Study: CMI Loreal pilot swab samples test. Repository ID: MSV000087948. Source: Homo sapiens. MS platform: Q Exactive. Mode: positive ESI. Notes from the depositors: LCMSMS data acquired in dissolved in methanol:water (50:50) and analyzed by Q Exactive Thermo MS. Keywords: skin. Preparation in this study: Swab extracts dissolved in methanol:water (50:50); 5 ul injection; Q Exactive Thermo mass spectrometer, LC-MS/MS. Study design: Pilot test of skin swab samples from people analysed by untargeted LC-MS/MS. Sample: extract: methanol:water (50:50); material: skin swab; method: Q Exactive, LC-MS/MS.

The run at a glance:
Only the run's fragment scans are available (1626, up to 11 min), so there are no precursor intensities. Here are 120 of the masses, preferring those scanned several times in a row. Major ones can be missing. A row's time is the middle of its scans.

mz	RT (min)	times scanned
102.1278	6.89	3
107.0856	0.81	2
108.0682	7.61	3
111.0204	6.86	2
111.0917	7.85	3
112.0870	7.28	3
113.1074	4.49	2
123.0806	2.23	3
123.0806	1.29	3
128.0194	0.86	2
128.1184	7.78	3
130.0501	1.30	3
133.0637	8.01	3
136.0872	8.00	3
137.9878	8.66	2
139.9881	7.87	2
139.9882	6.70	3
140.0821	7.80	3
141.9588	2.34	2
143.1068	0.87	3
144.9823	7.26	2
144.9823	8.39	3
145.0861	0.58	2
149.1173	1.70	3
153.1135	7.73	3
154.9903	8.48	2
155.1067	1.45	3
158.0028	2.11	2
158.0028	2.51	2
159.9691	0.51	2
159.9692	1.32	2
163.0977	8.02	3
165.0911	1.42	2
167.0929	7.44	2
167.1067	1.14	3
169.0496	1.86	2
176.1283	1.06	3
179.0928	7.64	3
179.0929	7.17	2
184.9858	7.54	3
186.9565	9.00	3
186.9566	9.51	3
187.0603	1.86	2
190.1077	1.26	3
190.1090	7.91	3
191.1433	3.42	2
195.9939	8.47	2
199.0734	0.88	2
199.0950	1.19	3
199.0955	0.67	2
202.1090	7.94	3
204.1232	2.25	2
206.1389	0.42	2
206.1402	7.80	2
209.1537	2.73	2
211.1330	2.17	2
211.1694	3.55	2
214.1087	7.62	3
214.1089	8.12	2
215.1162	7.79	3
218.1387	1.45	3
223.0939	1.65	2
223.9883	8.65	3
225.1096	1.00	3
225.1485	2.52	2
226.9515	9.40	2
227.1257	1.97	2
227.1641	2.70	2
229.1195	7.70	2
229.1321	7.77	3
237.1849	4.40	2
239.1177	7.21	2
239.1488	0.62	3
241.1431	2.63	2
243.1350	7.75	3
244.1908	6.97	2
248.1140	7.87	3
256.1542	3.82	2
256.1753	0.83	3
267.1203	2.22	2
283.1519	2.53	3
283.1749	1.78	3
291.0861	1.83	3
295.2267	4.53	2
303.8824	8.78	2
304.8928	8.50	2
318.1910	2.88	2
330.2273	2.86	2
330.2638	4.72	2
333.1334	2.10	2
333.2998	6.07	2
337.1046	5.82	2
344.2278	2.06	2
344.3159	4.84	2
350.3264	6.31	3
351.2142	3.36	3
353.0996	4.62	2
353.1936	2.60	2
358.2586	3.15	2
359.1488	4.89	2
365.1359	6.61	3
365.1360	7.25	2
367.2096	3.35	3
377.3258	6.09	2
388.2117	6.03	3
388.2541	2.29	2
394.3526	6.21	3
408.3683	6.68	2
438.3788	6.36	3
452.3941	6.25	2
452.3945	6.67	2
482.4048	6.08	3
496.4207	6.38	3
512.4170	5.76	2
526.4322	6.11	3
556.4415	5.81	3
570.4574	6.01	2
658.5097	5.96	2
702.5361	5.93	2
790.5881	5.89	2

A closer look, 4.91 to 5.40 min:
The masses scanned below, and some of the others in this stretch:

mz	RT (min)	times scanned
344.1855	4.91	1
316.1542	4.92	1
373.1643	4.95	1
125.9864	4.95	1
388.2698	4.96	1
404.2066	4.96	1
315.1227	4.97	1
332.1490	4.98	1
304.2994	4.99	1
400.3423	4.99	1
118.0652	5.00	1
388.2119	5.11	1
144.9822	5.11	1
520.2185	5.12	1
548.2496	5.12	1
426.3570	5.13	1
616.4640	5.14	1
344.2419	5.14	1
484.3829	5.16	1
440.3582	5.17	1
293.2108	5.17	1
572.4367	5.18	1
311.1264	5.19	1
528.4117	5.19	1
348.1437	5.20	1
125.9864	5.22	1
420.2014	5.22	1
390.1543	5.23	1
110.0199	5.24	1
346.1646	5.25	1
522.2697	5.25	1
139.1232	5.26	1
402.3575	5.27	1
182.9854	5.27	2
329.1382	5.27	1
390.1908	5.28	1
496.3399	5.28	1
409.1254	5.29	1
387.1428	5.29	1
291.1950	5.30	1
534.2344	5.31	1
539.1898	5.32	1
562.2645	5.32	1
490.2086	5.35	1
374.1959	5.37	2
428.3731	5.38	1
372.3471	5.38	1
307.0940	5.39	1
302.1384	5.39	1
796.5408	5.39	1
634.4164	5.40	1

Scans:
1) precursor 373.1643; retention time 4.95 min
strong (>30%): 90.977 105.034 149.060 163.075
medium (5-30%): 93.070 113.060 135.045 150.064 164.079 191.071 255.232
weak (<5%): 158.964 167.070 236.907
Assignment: Ion C21H25O6+, likely [M+H]+ of C21H24O6; structure open. Estimated probability 0.76. Likely class: Benzene and substituted derivatives.
Peak formulas, by exact mass:
  191.071 = C11H11O3+
  167.070 = C9H11O3+
  163.075 = C10H11O2+
  149.060 = C9H9O2+
  135.045 = C8H7O2+
  113.060 = C6H9O2+
  105.034 = C7H5O+
  93.070 = C7H9+

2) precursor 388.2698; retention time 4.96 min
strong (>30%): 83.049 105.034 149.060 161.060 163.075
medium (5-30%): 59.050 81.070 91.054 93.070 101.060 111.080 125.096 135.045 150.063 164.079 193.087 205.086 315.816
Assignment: Ion C20H38NO6+, likely [M+NH4]+ of C20H34O6; structure open. This scan alone may not settle the call. Estimated probability 0.70.
Peak formulas, by exact mass:
  205.086 = C12H13O3+
  193.087 = C11H13O3+
  163.075 = C10H11O2+
  161.060 = C10H9O2+
  149.060 = C9H9O2+
  135.045 = C8H7O2+
  125.096 = C8H13O+
  111.080 = C7H11O+
  105.034 = C7H5O+
  101.060 = C5H9O2+
  93.070 = C7H9+
  91.054 = C7H7+
  83.049 = C5H7O+
  81.070 = C6H9+
  59.050 = C3H7O+

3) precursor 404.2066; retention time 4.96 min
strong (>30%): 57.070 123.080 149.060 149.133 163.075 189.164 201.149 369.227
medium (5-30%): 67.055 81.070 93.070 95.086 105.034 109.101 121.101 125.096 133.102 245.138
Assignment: Ion C22H30NO6+, likely [M+NH4]+ of C22H26O6; structure open. Estimated probability 0.90.
Peak formulas, by exact mass:
  245.138 = C12H21O5+
  201.149 = C11H21O3+
  189.164 = C14H21+
  163.075 = C10H11O2+
  149.133 = C11H17+
  149.060 = C9H9O2+
  133.102 = C10H13+
  125.096 = C8H13O+
  123.080 = C8H11O+
  121.101 = C9H13+
  109.101 = C8H13+
  105.034 = C7H5O+
  95.086 = C7H11+
  93.070 = C7H9+
  81.070 = C6H9+
  67.055 = C5H7+
  57.070 = C4H9+

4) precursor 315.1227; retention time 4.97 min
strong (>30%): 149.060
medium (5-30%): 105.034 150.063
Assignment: [M+H]+ of C18H18O5; best candidate, uncertain: Diethylene glycol dibenzoate, O=C(OCCOCCOC(=O)c1ccccc1)c1ccccc1. Estimated probability 0.56.
Structure candidates for C18H18O5 [M+H]+, most likely first:
  Diethylene glycol dibenzoate, O=C(OCCOCCOC(=O)c1ccccc1)c1ccccc1 0.56
  other 0.44
Peak formulas, by exact mass:
  149.060 = C9H9O2+
  105.034 = C7H5O+

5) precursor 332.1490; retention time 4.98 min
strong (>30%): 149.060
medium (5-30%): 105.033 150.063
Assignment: Likely Diethylene glycol dibenzoate, O=C(OCCOCCOC(=O)c1ccccc1)c1ccccc1 or a close isomer (C18H18O5, [M+NH4]+). Estimated probability 0.89. Likely class: Benzene and substituted derivatives.
Structure candidates for C18H18O5 [M+NH4]+, most likely first:
  Diethylene glycol dibenzoate, O=C(OCCOCCOC(=O)c1ccccc1)c1ccccc1 0.49
  other 0.51
Peak formulas, by exact mass:
  149.060 = C9H9O2+
  105.033 = C7H5O+

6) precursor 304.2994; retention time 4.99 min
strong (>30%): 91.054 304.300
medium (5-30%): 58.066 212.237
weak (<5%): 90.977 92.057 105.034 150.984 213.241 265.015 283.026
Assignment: Best ion formula, uncertain: C21H38N+. The call may need more than this one scan. Estimated probability 0.67.
Structure candidates for C21H38N [M]+, most likely first:
  Benzododecinium, CCCCCCCCCCCC[N+](C)(C)Cc1ccccc1 0.54
  other 0.46
Peak formulas, by exact mass:
  304.300 = C21H38N+ (precursor)
  212.237 = C14H30N+ loss of C7H8
  91.054 = C7H7+
  58.066 = C3H8N+

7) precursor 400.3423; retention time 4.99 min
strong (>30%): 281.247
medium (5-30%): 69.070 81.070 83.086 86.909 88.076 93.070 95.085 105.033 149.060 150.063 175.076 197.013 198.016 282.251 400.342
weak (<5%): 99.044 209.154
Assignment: Best ion formula, uncertain: C23H46NO4+. Estimated probability 0.87.
Peak formulas, by exact mass:
  400.342 = C23H46NO4+ (precursor)
  281.247 = C18H33O2+
  209.154 = C13H21O2+
  149.060 = C9H9O2+
  105.033 = C7H5O+
  99.044 = C5H7O2+
  95.085 = C7H11+
  93.070 = C7H9+
  88.076 = C4H10NO+
  83.086 = C6H11+
  81.070 = C6H9+
  69.070 = C5H9+

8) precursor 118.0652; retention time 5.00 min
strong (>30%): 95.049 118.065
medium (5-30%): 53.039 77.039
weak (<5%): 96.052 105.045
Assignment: Best ion formula, uncertain: C8H8N+.

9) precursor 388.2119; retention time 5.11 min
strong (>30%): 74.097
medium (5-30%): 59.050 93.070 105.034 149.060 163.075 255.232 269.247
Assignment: Best ion formula, uncertain: C22H30NO5+. The call may need more than this one scan. Estimated probability 0.76.
Peak formulas, by exact mass:
  163.075 = C10H11O2+
  149.060 = C9H9O2+
  105.034 = C7H5O+
  93.070 = C7H9+
  59.050 = C3H7O+

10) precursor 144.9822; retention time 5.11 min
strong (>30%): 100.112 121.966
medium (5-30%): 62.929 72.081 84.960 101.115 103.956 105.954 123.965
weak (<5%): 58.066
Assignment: Reads as inorganic or metal-containing ion. This scan alone may not settle the call. Estimated probability 0.78.

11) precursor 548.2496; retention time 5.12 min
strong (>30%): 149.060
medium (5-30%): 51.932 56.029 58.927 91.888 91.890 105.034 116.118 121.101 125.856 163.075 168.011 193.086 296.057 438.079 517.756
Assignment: By mass alone: 121.101 C9H13+, 116.118 C5H14N3+. No formula scored well. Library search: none.

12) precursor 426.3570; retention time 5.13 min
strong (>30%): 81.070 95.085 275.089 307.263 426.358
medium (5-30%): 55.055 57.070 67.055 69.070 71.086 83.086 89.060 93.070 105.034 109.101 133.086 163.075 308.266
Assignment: Best ion formula, uncertain: C25H48NO4+. Estimated probability 0.77.
Peak formulas, by exact mass:
  426.358 = C25H48NO4+ (precursor)
  307.263 = C20H35O2+
  163.075 = C10H11O2+
  109.101 = C8H13+
  105.034 = C7H5O+
  95.085 = C7H11+
  93.070 = C7H9+
  83.086 = C6H11+
  81.070 = C6H9+
  71.086 = C5H11+
  69.070 = C5H9+
  67.055 = C5H7+
  57.070 = C4H9+
  55.055 = C4H7+

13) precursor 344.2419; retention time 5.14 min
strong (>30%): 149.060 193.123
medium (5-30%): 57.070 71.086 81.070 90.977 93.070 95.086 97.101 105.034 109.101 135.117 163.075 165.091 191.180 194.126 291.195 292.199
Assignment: Best ion formula, uncertain: C18H34NO5+. Estimated probability 0.63.
Peak formulas, by exact mass:
  291.195 = C18H27O3+ loss of 2 H2O + NH3
  191.180 = C14H23+
  165.091 = C10H13O2+
  163.075 = C10H11O2+
  149.060 = C9H9O2+
  135.117 = C10H15+
  109.101 = C8H13+
  105.034 = C7H5O+
  97.101 = C7H13+
  95.086 = C7H11+
  93.070 = C7H9+
  81.070 = C6H9+
  71.086 = C5H11+
  57.070 = C4H9+

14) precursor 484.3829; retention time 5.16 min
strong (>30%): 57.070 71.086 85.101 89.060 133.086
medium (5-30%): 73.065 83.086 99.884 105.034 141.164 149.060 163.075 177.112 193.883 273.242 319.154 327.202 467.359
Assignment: [M+NH4]+ of C24H50O8; a weak lead is CCCCCCCCCCOCCOCCOCCOCCOCCOCCOCCO or something close to it. Estimated probability 0.64. Likely class: Organooxygen compounds.
Peak formulas, by exact mass:
  467.359 = C24H51O8+ loss of NH3
  327.202 = C14H31O8+
  177.112 = C8H17O4+
  163.075 = C10H11O2+
  149.060 = C9H9O2+
  141.164 = C10H21+
  133.086 = C6H13O3+
  105.034 = C7H5O+
  89.060 = C4H9O2+
  85.101 = C6H13+
  83.086 = C6H11+
  73.065 = C4H9O+
  71.086 = C5H11+
  57.070 = C4H9+

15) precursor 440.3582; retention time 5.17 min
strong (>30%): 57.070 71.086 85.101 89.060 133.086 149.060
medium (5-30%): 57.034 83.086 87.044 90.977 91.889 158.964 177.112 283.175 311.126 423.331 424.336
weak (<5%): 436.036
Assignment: [M+NH4]+ of C22H46O7; a weak lead is CCCCCCCCCCOCCOCCOCCOCCOCCOCCO or something close to it. Estimated probability 0.60. Likely class: Organooxygen compounds.
Peak formulas, by exact mass:
  423.331 = C22H47O7+ loss of NH3
  283.175 = C12H27O7+
  177.112 = C8H17O4+
  149.060 = C9H9O2+
  133.086 = C6H13O3+
  89.060 = C4H9O2+
  87.044 = C4H7O2+
  85.101 = C6H13+
  83.086 = C6H11+
  71.086 = C5H11+
  57.070 = C4H9+
  57.034 = C3H5O+

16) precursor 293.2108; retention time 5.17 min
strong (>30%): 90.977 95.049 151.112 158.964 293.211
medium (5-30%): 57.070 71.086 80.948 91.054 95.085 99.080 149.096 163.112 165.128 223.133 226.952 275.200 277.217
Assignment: Composition C18H29O3+; not identified further. This scan alone may not settle the call. Estimated probability 0.98.
Peak formulas, by exact mass:
  293.211 = C18H29O3+ (precursor)
  275.200 = C18H27O2+ loss of H2O
  223.133 = C13H19O3+ loss of C5H10
  165.128 = C11H17O+
  163.112 = C11H15O+
  151.112 = C10H15O+
  149.096 = C10H13O+
  99.080 = C6H11O+
  95.085 = C7H11+
  95.049 = C6H7O+
  91.054 = C7H7+
  71.086 = C5H11+
  57.070 = C4H9+

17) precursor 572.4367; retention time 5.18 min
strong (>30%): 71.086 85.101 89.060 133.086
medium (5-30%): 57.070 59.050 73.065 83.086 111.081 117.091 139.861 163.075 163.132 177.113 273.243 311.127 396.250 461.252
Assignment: [M+NH4]+ of C28H58O10; a weak lead is CCCCCCCCCCOCCOCCOCCOCCOCCOCCOCCOCCOCCO or something close to it. Estimated probability 0.51. Likely class: Organooxygen compounds.
Peak formulas, by exact mass:
  273.243 = C16H33O3+
  177.113 = C8H17O4+
  163.132 = C8H19O3+
  163.075 = C10H11O2+
  133.086 = C6H13O3+
  117.091 = C6H13O2+
  111.081 = C7H11O+
  89.060 = C4H9O2+
  85.101 = C6H13+
  83.086 = C6H11+
  73.065 = C4H9O+
  71.086 = C5H11+
  59.050 = C3H7O+
  57.070 = C4H9+

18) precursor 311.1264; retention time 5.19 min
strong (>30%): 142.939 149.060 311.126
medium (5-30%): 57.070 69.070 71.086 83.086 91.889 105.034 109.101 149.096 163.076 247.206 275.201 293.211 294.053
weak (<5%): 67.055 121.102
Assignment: By mass alone: 149.096 C10H13O+, 109.101 C8H13+, 83.086 C6H11+, 71.086 C5H11+, 69.070 C5H9+. No formula scored well. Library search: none.

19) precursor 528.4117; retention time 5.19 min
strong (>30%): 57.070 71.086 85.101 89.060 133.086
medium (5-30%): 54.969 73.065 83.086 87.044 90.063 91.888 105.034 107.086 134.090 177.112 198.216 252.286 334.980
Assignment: [M+NH4]+ of C26H54O9; a weak lead is CCCCCCCCCCOCCOCCOCCOCCOCCOCCOCCOCCO or something close to it. Estimated probability 0.69. Likely class: Organooxygen compounds.
Peak formulas, by exact mass:
  177.112 = C8H17O4+
  133.086 = C6H13O3+
  107.086 = C8H11+
  105.034 = C7H5O+
  89.060 = C4H9O2+
  87.044 = C4H7O2+
  85.101 = C6H13+
  83.086 = C6H11+
  73.065 = C4H9O+
  71.086 = C5H11+
  57.070 = C4H9+

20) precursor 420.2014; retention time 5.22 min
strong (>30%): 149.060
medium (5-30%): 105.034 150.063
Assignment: Likely 2-[2-[2-(2-benzoyloxyethoxy)ethoxy]ethoxy]ethyl benzoate, O=C(OCCOCCOCCOCCOC(=O)c1ccccc1)c1ccccc1 (C22H26O7, [M+NH4]+). Estimated probability 0.76. Likely class: Benzene and substituted derivatives.
Structure candidates for C22H26O7 [M+NH4]+, most likely first:
  2-[2-[2-(2-benzoyloxyethoxy)ethoxy]ethoxy]ethyl benzoate, O=C(OCCOCCOCCOCCOC(=O)c1ccccc1)c1ccccc1 0.76
  other 0.24
Peak formulas, by exact mass:
  149.060 = C9H9O2+ (piece *CCOC(=O)c1ccccc1)
  105.034 = C7H5O+ benzoyl

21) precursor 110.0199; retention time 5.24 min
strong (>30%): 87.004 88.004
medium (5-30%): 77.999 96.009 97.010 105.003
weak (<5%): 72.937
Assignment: Reads as inorganic or metal-containing ion. Estimated probability 0.91.

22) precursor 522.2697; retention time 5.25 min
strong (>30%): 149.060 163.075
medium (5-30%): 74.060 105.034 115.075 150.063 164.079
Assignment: By mass alone: 115.075 C6H11O2+, 74.060 C3H8NO+. No formula scored well. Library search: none.

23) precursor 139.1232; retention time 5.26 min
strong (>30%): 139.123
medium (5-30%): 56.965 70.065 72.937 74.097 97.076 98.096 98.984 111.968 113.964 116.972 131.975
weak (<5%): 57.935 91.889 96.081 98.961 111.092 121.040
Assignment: Best ion formula, uncertain: C8H15N2+. The call may need more than this one scan.

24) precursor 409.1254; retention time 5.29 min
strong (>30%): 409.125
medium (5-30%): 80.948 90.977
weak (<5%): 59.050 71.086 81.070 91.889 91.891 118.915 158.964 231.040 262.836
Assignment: Composition C21H22NaO7+; not identified further. This ion alone may not settle the call.

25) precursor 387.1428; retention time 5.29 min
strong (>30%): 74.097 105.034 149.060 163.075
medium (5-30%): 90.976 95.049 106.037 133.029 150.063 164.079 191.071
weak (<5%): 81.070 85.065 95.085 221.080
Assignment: Best ion formula, uncertain: C21H23O7+. This ion alone may not settle the call. Estimated probability 0.52.
Peak formulas, by exact mass:
  191.071 = C11H11O3+
  163.075 = C10H11O2+
  149.060 = C9H9O2+
  133.029 = C8H5O2+
  105.034 = C7H5O+
  95.085 = C7H11+
  95.049 = C6H7O+
  85.065 = C5H9O+
  81.070 = C6H9+

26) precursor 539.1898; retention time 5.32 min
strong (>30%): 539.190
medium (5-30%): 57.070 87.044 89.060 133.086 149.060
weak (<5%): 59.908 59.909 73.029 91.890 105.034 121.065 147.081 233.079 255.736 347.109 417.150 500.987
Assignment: Ion C27H32NaO10+, likely [M+Na]+ of C27H32O10; structure open. Estimated probability 0.87. Likely class: Benzene and substituted derivatives. This ion alone may not settle the call.
Peak formulas, by exact mass:
  539.190 = C27H32NaO10+ (precursor)
  347.109 = C16H20NaO7+
  233.079 = C11H14NaO4+
  149.060 = C9H9O2+
  147.081 = C10H11O+
  133.086 = C6H13O3+
  121.065 = C8H9O+
  105.034 = C7H5O+
  89.060 = C4H9O2+
  87.044 = C4H7O2+
  73.029 = C3H5O2+
  57.070 = C4H9+

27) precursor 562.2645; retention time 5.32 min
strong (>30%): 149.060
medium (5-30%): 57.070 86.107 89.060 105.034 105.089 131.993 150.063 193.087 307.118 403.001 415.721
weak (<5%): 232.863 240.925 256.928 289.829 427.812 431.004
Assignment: Best ion formula, uncertain: C29H40NO10+. Estimated probability 0.72.
Structure candidates, most likely first:
  COC(=O)CC(O)(CCCC(C)(O)CO)C(=O)OC1C(OC)=CC23CCCN2CCc2cc4c(cc2C13)OCO4 as [M+H]+ 0.11
  CC(=O)OC12COC1CC(O)C1(C)C(=O)C(=O)C=C(C)C(O)CC(C(C)(C)OC(=O)c3ccccc3)C(O)C21 as [M+NH4]+ 0.03
  other 0.86
Peak formulas, by exact mass:
  307.118 = C16H19O6+
  193.087 = C11H13O3+
  149.060 = C9H9O2+
  105.034 = C7H5O+
  89.060 = C4H9O2+
  57.070 = C4H9+

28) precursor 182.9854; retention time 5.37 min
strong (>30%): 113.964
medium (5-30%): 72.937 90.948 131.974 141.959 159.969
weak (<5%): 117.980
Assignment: Reads as inorganic or metal-containing ion. Estimated probability 0.80.

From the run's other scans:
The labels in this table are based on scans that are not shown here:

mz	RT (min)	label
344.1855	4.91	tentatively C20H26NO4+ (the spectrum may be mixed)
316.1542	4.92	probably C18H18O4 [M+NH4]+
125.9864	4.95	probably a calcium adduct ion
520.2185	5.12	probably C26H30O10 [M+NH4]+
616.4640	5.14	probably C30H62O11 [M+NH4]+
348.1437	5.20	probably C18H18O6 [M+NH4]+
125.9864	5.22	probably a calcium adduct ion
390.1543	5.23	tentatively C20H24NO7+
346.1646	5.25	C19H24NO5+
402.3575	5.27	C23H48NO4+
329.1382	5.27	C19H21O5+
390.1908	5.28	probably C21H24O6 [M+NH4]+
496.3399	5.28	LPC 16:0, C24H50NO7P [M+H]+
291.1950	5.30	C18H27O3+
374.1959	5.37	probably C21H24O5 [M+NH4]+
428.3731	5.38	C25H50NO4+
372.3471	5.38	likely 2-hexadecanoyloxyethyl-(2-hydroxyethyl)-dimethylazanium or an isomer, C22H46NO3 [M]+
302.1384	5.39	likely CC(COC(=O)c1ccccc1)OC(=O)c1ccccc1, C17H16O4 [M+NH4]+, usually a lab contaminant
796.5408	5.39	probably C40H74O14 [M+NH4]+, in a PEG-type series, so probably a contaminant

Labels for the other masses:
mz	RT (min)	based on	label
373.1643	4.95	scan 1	probably C21H24O6 [M+H]+
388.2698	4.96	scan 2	probably C20H34O6 [M+NH4]+
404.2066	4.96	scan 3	probably C22H26O6 [M+NH4]+
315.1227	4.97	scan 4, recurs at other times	tentatively Diethylene glycol dibenzoate, C18H18O5 [M+H]+, usually a lab contaminant (perhaps background, or a peak's tail)
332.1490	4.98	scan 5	likely Diethylene glycol dibenzoate or an isomer, C18H18O5 [M+NH4]+, usually a lab contaminant
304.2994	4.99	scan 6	tentatively C21H38N+
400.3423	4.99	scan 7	tentatively C23H46NO4+
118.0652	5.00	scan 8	tentatively C8H8N+
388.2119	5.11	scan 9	tentatively C22H30NO5+
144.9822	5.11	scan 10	probably an inorganic or metal-containing ion
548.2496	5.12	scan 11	not assigned
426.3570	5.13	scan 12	tentatively C25H48NO4+
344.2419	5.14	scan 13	tentatively C18H34NO5+
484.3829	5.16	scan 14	tentatively CCCCCCCCCCOCCOCCOCCOCCOCCOCCOCCO or an isomer, C24H50O8 [M+NH4]+, usually a lab contaminant
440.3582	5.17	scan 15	tentatively CCCCCCCCCCOCCOCCOCCOCCOCCOCCO or an isomer, C22H46O7 [M+NH4]+, usually a lab contaminant
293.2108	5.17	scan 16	probably C18H29O3+
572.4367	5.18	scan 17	tentatively CCCCCCCCCCOCCOCCOCCOCCOCCOCCOCCOCCOCCO or an isomer, C28H58O10 [M+NH4]+, usually a lab contaminant
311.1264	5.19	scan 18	not assigned
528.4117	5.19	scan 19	tentatively CCCCCCCCCCOCCOCCOCCOCCOCCOCCOCCOCCO or an isomer, C26H54O9 [M+NH4]+, usually a lab contaminant
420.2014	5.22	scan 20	likely 2-[2-[2-(2-benzoyloxyethoxy)ethoxy]ethoxy]ethyl benzoate, C22H26O7 [M+NH4]+, usually a lab contaminant
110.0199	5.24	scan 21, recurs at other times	probably an inorganic or metal-containing ion (perhaps background, or a peak's tail)
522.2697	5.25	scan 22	not assigned
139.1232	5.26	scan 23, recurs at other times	tentatively C8H15N2+ (perhaps background, or a peak's tail)
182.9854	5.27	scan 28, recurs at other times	probably an inorganic or metal-containing ion (perhaps background, or a peak's tail)
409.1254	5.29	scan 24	probably C21H22NaO7+
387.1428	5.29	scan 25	tentatively C21H23O7+
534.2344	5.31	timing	probably [M+NH4]+ of the molecule that gives 539.1898 (C27H32O10)
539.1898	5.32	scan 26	probably C27H32O10 [M+Na]+
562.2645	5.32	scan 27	tentatively C29H40NO10+
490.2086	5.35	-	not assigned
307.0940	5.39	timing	probably [M+Na]+ of the molecule that gives 302.1384 (likely CC(COC(=O)c1ccccc1)OC(=O)c1ccccc1), usually a lab contaminant
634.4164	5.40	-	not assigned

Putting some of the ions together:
- At 5.32 min, 2 masses probably come from one molecule, C27H32O10: 539.1898 [M+Na]+ and 534.2344 [M+NH4]+.
- At 5.39 min, 2 masses probably come from one molecule, likely CC(COC(=O)c1ccccc1)OC(=O)c1ccccc1 (C17H16O4), usually a lab contaminant: 302.1384 [M+NH4]+ and 307.0940 [M+Na]+.